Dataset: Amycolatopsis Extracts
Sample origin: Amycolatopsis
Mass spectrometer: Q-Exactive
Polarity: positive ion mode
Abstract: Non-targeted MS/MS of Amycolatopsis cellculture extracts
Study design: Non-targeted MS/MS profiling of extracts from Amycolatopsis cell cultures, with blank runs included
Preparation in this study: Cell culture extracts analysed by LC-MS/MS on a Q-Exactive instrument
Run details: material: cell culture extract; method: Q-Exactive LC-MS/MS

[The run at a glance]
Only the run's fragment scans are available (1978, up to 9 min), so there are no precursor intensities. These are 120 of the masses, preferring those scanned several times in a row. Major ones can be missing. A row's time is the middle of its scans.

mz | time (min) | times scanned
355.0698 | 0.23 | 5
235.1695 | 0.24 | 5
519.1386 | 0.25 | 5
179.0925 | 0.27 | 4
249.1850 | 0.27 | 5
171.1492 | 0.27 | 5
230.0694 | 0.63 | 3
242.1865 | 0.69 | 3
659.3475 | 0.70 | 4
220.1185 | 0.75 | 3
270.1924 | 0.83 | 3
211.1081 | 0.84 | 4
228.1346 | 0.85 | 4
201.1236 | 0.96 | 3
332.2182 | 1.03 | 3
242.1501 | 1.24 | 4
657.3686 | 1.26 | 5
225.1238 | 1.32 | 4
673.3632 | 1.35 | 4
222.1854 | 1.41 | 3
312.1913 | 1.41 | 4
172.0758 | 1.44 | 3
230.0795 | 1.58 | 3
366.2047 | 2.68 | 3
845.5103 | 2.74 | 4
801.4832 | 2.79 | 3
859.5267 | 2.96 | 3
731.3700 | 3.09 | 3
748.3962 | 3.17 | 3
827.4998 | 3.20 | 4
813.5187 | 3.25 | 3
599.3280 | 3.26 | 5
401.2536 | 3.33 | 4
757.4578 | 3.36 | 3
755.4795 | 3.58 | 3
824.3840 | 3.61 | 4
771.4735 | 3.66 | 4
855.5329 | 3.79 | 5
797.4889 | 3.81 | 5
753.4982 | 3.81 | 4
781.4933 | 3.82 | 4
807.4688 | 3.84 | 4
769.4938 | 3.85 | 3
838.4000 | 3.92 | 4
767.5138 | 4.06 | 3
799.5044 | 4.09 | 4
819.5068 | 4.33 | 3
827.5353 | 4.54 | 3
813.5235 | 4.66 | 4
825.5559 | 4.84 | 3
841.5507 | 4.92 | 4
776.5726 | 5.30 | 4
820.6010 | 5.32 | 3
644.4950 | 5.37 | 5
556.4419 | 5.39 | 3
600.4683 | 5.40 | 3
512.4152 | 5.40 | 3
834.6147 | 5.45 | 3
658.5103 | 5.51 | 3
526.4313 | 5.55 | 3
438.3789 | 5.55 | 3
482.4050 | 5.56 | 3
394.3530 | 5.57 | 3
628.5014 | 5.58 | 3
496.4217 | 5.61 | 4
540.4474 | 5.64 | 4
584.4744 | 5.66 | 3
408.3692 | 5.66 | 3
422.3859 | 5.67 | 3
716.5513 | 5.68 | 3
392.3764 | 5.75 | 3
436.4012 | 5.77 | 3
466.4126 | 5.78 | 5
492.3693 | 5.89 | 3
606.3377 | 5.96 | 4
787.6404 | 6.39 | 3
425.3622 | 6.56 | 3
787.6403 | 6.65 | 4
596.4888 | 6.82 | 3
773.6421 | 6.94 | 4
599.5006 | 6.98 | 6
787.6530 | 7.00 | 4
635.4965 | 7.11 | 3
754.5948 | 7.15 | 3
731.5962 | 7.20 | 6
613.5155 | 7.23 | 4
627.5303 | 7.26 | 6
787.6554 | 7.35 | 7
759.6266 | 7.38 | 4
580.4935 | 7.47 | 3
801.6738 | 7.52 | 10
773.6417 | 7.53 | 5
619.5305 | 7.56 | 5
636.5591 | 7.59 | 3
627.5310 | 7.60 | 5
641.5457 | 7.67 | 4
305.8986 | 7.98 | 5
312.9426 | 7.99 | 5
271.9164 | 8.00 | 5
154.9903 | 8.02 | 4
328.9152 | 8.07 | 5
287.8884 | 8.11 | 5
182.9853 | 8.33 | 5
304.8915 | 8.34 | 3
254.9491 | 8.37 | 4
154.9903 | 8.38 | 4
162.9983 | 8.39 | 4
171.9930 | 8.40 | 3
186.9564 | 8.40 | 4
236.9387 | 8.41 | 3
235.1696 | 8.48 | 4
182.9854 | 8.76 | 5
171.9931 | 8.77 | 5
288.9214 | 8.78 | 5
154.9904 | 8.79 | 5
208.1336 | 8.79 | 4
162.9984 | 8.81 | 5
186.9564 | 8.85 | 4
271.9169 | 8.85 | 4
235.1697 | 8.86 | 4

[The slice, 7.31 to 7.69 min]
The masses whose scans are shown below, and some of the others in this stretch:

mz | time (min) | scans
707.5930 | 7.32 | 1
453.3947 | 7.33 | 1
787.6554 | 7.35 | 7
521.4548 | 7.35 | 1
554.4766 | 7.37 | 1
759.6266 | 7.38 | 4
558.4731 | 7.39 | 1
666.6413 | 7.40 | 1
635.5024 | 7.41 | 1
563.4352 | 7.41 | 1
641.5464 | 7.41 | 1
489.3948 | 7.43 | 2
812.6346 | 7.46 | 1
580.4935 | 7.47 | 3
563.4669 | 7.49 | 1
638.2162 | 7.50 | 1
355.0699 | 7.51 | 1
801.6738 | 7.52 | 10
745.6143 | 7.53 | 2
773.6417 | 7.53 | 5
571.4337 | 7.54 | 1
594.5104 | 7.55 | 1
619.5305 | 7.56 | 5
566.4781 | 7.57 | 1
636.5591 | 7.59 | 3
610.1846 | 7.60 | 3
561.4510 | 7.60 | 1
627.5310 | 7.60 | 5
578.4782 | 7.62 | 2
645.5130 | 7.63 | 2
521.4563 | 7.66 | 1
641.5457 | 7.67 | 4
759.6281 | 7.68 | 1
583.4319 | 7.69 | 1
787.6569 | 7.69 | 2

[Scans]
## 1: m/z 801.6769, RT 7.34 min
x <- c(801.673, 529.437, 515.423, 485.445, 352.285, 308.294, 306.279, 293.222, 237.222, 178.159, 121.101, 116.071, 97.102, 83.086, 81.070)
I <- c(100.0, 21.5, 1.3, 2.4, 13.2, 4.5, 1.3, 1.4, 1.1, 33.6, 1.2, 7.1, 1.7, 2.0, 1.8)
By mass alone: 116.071 C5H10NO2+, 97.102 C7H13+, 83.086 C6H11+, 81.070 C6H9+.

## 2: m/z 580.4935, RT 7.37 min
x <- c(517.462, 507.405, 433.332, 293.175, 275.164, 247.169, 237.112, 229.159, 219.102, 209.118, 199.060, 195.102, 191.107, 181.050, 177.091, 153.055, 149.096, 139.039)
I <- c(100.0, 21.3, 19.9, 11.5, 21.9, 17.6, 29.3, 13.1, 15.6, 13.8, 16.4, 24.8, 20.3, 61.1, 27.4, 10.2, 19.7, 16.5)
Ion C35H66NO5+, likely [M+NH4]+ of C35H62O5; structure open.
Peaks:
  m/z 517.462 C34H61O3+ (loss of CH5NO2)
  m/z 507.405 C31H55O5+ (loss of C4H11N)
  m/z 293.175 C17H25O4+
  m/z 275.164 C17H23O3+
  m/z 247.169 C16H23O2+
  m/z 237.112 C13H17O4+
  m/z 229.159 C16H21O+
  m/z 219.102 C13H15O3+
  m/z 209.118 C12H17O3+
  m/z 199.060 C9H11O5+
  m/z 195.102 C11H15O3+
  m/z 191.107 C12H15O2+
  m/z 181.050 C9H9O4+
  m/z 177.091 C11H13O2+
  m/z 153.055 C8H9O3+
  m/z 149.096 C10H13O+
  m/z 139.039 C7H7O3+

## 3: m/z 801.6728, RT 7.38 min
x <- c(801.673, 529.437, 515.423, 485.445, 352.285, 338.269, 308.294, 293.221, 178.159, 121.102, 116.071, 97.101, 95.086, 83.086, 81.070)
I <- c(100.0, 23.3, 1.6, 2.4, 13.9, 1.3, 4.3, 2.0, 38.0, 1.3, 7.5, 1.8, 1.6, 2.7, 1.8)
By mass alone: 116.071 C5H10NO2+, 83.086 C6H11+.

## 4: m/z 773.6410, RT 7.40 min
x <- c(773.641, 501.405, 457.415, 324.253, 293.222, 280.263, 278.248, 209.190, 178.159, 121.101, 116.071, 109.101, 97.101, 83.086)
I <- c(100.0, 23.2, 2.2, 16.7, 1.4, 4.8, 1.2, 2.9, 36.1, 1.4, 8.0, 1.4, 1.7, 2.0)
By mass alone: 116.071 C5H10NO2+, 83.086 C6H11+.

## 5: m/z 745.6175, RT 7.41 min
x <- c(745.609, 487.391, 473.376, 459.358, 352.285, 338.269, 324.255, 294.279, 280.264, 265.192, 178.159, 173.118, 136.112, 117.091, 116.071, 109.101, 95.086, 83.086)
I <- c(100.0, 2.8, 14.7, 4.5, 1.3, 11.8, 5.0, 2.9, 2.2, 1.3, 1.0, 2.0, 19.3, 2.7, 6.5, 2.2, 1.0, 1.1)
By mass alone: 173.118 C9H17O3+, 136.112 C9H14N+, 117.091 C6H13O2+, 116.071 C5H10NO2+, 109.101 C8H13+, 95.086 C7H11+, 83.086 C6H11+.

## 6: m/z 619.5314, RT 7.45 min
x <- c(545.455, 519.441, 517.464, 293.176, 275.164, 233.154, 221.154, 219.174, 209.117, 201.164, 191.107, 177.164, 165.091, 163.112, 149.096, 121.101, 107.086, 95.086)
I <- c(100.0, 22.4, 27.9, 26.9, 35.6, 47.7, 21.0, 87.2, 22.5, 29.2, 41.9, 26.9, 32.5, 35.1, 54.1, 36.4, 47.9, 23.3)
Tentative composition C39H71O5+. This ion alone may not settle the call.
Peaks:
  m/z 545.455 C35H61O4+ (loss of C4H10O)
  m/z 519.441 C33H59O4+
  m/z 517.464 C34H61O3+
  m/z 293.176 C17H25O4+
  m/z 275.164 C17H23O3+
  m/z 233.154 C15H21O2+
  m/z 221.154 C14H21O2+
  m/z 219.174 C15H23O+
  m/z 209.117 C12H17O3+
  m/z 201.164 C15H21+
  m/z 191.107 C12H15O2+
  m/z 177.164 C13H21+
  m/z 165.091 C10H13O2+
  m/z 163.112 C11H15O+
  m/z 149.096 C10H13O+
  m/z 121.101 C9H13+
  m/z 107.086 C8H11+
  m/z 95.086 C7H11+

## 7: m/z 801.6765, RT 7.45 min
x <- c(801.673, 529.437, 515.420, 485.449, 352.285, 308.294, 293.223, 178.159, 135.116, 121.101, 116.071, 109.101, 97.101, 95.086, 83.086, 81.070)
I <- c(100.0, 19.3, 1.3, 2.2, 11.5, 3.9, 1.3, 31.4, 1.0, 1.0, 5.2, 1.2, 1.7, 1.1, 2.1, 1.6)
By mass alone: 116.071 C5H10NO2+, 97.101 C7H13+, 83.086 C6H11+, 81.070 C6H9+.

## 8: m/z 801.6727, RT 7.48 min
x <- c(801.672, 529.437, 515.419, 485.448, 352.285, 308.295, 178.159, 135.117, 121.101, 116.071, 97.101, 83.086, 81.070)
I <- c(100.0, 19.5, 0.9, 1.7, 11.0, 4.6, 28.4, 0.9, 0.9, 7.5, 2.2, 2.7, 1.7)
By mass alone: 116.071 C5H10NO2+, 97.101 C7H13+, 83.086 C6H11+, 81.070 C6H9+.

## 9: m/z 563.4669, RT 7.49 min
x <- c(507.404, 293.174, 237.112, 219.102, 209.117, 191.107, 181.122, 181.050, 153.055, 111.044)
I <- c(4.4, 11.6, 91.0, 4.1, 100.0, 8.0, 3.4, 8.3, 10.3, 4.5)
Comes out with scan 2, and together they fit one molecule, C35H62O5, as [M+NH4]+ there and [M+H]+ here. So this ion is probably C35H63O5+.
Peaks:
  m/z 507.404 C31H55O5+ (loss of C4H8)
  m/z 293.174 C17H25O4+
  m/z 237.112 C13H17O4+
  m/z 219.102 C13H15O3+
  m/z 209.117 C12H17O3+
  m/z 191.107 C12H15O2+
  m/z 181.050 C9H9O4+
  m/z 153.055 C8H9O3+
  m/z 111.044 C6H7O2+

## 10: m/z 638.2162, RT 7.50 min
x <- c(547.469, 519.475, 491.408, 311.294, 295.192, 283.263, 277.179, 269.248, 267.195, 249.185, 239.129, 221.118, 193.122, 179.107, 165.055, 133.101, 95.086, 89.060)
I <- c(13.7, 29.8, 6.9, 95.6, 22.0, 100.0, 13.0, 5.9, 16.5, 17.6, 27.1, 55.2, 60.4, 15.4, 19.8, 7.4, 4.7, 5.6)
By mass alone: 133.101 C10H13+, 89.060 C4H9O2+. Formula candidates: C22H40NO20+ 0.10.

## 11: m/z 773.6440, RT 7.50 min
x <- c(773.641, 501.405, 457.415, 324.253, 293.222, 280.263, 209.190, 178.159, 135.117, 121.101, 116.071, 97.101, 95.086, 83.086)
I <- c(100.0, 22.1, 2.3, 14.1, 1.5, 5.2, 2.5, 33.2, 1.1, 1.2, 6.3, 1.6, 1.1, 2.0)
By mass alone: 116.071 C5H10NO2+, 83.086 C6H11+.

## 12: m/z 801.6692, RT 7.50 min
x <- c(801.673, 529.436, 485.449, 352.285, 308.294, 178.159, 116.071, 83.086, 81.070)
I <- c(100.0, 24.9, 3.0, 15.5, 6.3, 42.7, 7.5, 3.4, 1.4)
By mass alone: 116.071 C5H10NO2+, 83.086 C6H11+.

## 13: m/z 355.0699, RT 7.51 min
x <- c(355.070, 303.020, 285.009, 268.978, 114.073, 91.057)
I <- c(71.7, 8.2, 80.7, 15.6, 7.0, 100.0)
Reads as siloxane background ion.

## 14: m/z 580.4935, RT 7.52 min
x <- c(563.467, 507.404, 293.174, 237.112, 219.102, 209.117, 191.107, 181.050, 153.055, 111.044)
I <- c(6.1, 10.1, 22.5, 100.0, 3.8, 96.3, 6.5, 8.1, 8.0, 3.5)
Ion C35H66NO5+, likely [M+NH4]+ of C35H62O5; structure open.
Peaks:
  m/z 563.467 C35H63O5+ (loss of NH3)
  m/z 507.404 C31H55O5+ (loss of C4H11N)
  m/z 293.174 C17H25O4+
  m/z 237.112 C13H17O4+
  m/z 209.117 C12H17O3+
  m/z 191.107 C12H15O2+
  m/z 181.050 C9H9O4+
  m/z 153.055 C8H9O3+

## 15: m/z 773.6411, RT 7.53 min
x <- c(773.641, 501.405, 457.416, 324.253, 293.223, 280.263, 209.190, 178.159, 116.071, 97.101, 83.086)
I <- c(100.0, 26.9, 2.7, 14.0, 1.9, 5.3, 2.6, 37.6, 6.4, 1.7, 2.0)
Tentative composition C47H85N2O6+. This ion alone may not settle the call.
Peaks:
  m/z 773.641 C47H85N2O6+ (precursor)
  m/z 501.405 C31H53N2O3+
  m/z 457.416 C30H53N2O+
  m/z 324.253 C19H34NO3+
  m/z 293.223 C17H29N2O2+
  m/z 280.263 C18H34NO+
  m/z 209.190 C14H25O+
  m/z 178.159 C12H20N+
  m/z 116.071 C5H10NO2+
  m/z 97.101 C7H13+
  m/z 83.086 C6H11+

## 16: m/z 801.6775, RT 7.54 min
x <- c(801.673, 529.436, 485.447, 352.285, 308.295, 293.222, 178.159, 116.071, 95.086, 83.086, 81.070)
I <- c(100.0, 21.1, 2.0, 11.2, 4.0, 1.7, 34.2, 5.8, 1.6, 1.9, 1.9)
By mass alone: 116.071 C5H10NO2+, 83.086 C6H11+, 81.070 C6H9+.

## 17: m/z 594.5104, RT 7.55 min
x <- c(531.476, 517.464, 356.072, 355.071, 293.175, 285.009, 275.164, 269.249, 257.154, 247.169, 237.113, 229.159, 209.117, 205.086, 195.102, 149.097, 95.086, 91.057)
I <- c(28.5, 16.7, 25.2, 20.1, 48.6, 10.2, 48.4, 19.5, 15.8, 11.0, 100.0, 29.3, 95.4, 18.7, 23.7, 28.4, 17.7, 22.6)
Ion C36H68NO5+, likely [M+NH4]+ of C36H64O5; structure open.
Peaks:
  m/z 531.476 C35H63O3+ (loss of CH5NO2)
  m/z 517.464 C34H61O3+ (loss of C2H7NO2)
  m/z 293.175 C17H25O4+
  m/z 275.164 C17H23O3+
  m/z 269.249 C17H33O2+
  m/z 257.154 C17H21O2+
  m/z 247.169 C16H23O2+
  m/z 237.113 C13H17O4+
  m/z 229.159 C16H21O+
  m/z 209.117 C12H17O3+
  m/z 205.086 C12H13O3+
  m/z 195.102 C11H15O3+
  m/z 149.097 C10H13O+
  m/z 95.086 C7H11+

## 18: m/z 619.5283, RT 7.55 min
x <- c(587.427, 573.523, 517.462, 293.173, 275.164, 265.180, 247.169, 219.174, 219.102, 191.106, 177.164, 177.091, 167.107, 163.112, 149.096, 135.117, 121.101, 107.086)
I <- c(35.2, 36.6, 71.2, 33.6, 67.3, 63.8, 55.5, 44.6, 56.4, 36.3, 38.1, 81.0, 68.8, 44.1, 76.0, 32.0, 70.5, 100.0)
Tentative composition C39H71O5+. This ion alone may not settle the call.
Peaks:
  m/z 573.523 C38H69O3+ (loss of CH2O2)
  m/z 517.462 C34H61O3+
  m/z 275.164 C17H23O3+
  m/z 265.180 C16H25O3+
  m/z 247.169 C16H23O2+
  m/z 219.174 C15H23O+
  m/z 219.102 C13H15O3+
  m/z 191.106 C12H15O2+
  m/z 177.164 C13H21+
  m/z 177.091 C11H13O2+
  m/z 167.107 C10H15O2+
  m/z 163.112 C11H15O+
  m/z 149.096 C10H13O+
  m/z 135.117 C10H15+
  m/z 121.101 C9H13+
  m/z 107.086 C8H11+

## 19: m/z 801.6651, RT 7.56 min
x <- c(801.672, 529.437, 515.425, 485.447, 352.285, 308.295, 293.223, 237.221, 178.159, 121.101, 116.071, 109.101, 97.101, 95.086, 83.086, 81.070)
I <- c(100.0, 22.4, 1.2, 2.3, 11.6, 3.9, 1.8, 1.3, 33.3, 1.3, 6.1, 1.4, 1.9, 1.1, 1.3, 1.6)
By mass alone: 116.071 C5H10NO2+, 97.101 C7H13+.

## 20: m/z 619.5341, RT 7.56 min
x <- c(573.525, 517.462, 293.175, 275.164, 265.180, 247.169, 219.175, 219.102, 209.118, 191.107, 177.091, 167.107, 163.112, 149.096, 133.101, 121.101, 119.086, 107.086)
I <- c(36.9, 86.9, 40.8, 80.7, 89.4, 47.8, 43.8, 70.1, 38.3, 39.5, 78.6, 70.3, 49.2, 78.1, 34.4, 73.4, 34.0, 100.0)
Tentative composition C39H71O5+. This ion alone may not settle the call.
Peaks:
  m/z 573.525 C38H69O3+ (loss of CH2O2)
  m/z 517.462 C34H61O3+
  m/z 293.175 C17H25O4+
  m/z 275.164 C17H23O3+
  m/z 265.180 C16H25O3+
  m/z 247.169 C16H23O2+
  m/z 219.175 C15H23O+
  m/z 219.102 C13H15O3+
  m/z 209.118 C12H17O3+
  m/z 191.107 C12H15O2+
  m/z 177.091 C11H13O2+
  m/z 167.107 C10H15O2+
  m/z 163.112 C11H15O+
  m/z 149.096 C10H13O+
  m/z 133.101 C10H13+
  m/z 121.101 C9H13+
  m/z 119.086 C9H11+
  m/z 107.086 C8H11+

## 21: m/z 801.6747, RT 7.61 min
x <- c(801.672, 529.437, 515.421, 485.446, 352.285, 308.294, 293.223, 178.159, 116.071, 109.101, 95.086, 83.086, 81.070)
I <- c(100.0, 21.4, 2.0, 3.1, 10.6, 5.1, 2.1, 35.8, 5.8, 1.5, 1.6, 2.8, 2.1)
By mass alone: 116.071 C5H10NO2+, 83.086 C6H11+, 81.070 C6H9+.

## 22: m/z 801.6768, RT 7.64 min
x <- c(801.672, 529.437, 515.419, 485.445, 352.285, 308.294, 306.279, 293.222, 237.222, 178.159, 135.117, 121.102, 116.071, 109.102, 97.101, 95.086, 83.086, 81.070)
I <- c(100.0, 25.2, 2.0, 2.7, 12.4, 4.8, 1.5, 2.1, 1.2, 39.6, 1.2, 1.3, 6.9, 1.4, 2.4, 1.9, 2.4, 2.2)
By mass alone: 116.071 C5H10NO2+, 97.101 C7H13+, 83.086 C6H11+, 81.070 C6H9+.

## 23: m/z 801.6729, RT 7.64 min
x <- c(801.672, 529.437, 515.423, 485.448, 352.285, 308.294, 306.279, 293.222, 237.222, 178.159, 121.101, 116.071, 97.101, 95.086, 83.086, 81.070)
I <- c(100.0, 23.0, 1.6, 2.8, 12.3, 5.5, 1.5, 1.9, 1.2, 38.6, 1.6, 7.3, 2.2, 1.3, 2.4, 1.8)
By mass alone: 116.071 C5H10NO2+, 97.101 C7H13+, 83.086 C6H11+.

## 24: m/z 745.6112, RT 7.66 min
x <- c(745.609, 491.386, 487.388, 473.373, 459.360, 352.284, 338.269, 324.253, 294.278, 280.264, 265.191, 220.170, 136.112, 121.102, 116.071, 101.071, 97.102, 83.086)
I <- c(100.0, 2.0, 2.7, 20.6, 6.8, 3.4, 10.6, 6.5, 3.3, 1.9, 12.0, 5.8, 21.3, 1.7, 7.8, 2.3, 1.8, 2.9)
By mass alone: 136.112 C9H14N+, 121.102 C9H13+, 116.071 C5H10NO2+, 101.071 C4H9N2O+, 97.102 C7H13+, 83.086 C6H11+. Formula candidates: C45H81N2O6+ 0.11.

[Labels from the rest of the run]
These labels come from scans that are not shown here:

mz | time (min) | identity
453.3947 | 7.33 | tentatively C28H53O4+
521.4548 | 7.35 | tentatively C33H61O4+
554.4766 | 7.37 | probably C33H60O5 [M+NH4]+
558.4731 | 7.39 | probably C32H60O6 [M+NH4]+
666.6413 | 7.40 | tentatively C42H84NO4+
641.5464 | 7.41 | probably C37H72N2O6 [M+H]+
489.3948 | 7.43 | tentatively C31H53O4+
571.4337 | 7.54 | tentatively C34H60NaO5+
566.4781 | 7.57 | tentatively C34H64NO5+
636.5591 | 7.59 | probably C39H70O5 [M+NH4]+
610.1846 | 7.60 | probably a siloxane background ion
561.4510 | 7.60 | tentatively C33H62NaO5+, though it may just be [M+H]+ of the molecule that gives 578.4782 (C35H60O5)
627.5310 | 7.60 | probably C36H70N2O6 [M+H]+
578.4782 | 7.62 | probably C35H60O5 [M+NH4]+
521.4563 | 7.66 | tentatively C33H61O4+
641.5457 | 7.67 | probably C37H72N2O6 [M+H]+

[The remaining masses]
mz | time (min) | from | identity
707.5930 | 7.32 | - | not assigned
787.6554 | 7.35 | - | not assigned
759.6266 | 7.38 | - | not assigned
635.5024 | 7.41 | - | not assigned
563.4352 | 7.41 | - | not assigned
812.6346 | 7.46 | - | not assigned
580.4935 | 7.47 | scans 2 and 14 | probably C35H62O5 [M+NH4]+
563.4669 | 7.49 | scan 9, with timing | probably [M+H]+ of the molecule that gives 580.4935 (C35H62O5)
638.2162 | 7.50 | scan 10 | not assigned
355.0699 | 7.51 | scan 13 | probably a siloxane background ion
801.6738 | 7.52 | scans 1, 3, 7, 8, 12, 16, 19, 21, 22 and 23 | not assigned
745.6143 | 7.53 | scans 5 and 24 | not assigned
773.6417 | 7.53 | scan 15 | tentatively C47H85N2O6+
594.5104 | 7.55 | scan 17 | probably C36H64O5 [M+NH4]+
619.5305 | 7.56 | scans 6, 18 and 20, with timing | probably [M+H]+ of the molecule that gives 636.5591 (C39H70O5)
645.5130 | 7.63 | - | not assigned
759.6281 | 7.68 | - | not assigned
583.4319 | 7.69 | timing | probably [M+Na]+ of the molecule that gives 578.4782 (C35H60O5)
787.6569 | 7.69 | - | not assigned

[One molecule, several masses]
- At 7.47 min, 2 masses probably come from one molecule, C35H62O5: 580.4935 [M+NH4]+ and 563.4669 [M+H]+.
- At 7.59 min, 2 masses probably come from one molecule, C39H70O5: 636.5591 [M+NH4]+ and 619.5305 [M+H]+.
- At 7.62 min, 2 masses probably come from one molecule, C35H60O5: 578.4782 [M+NH4]+ and 583.4319 [M+Na]+.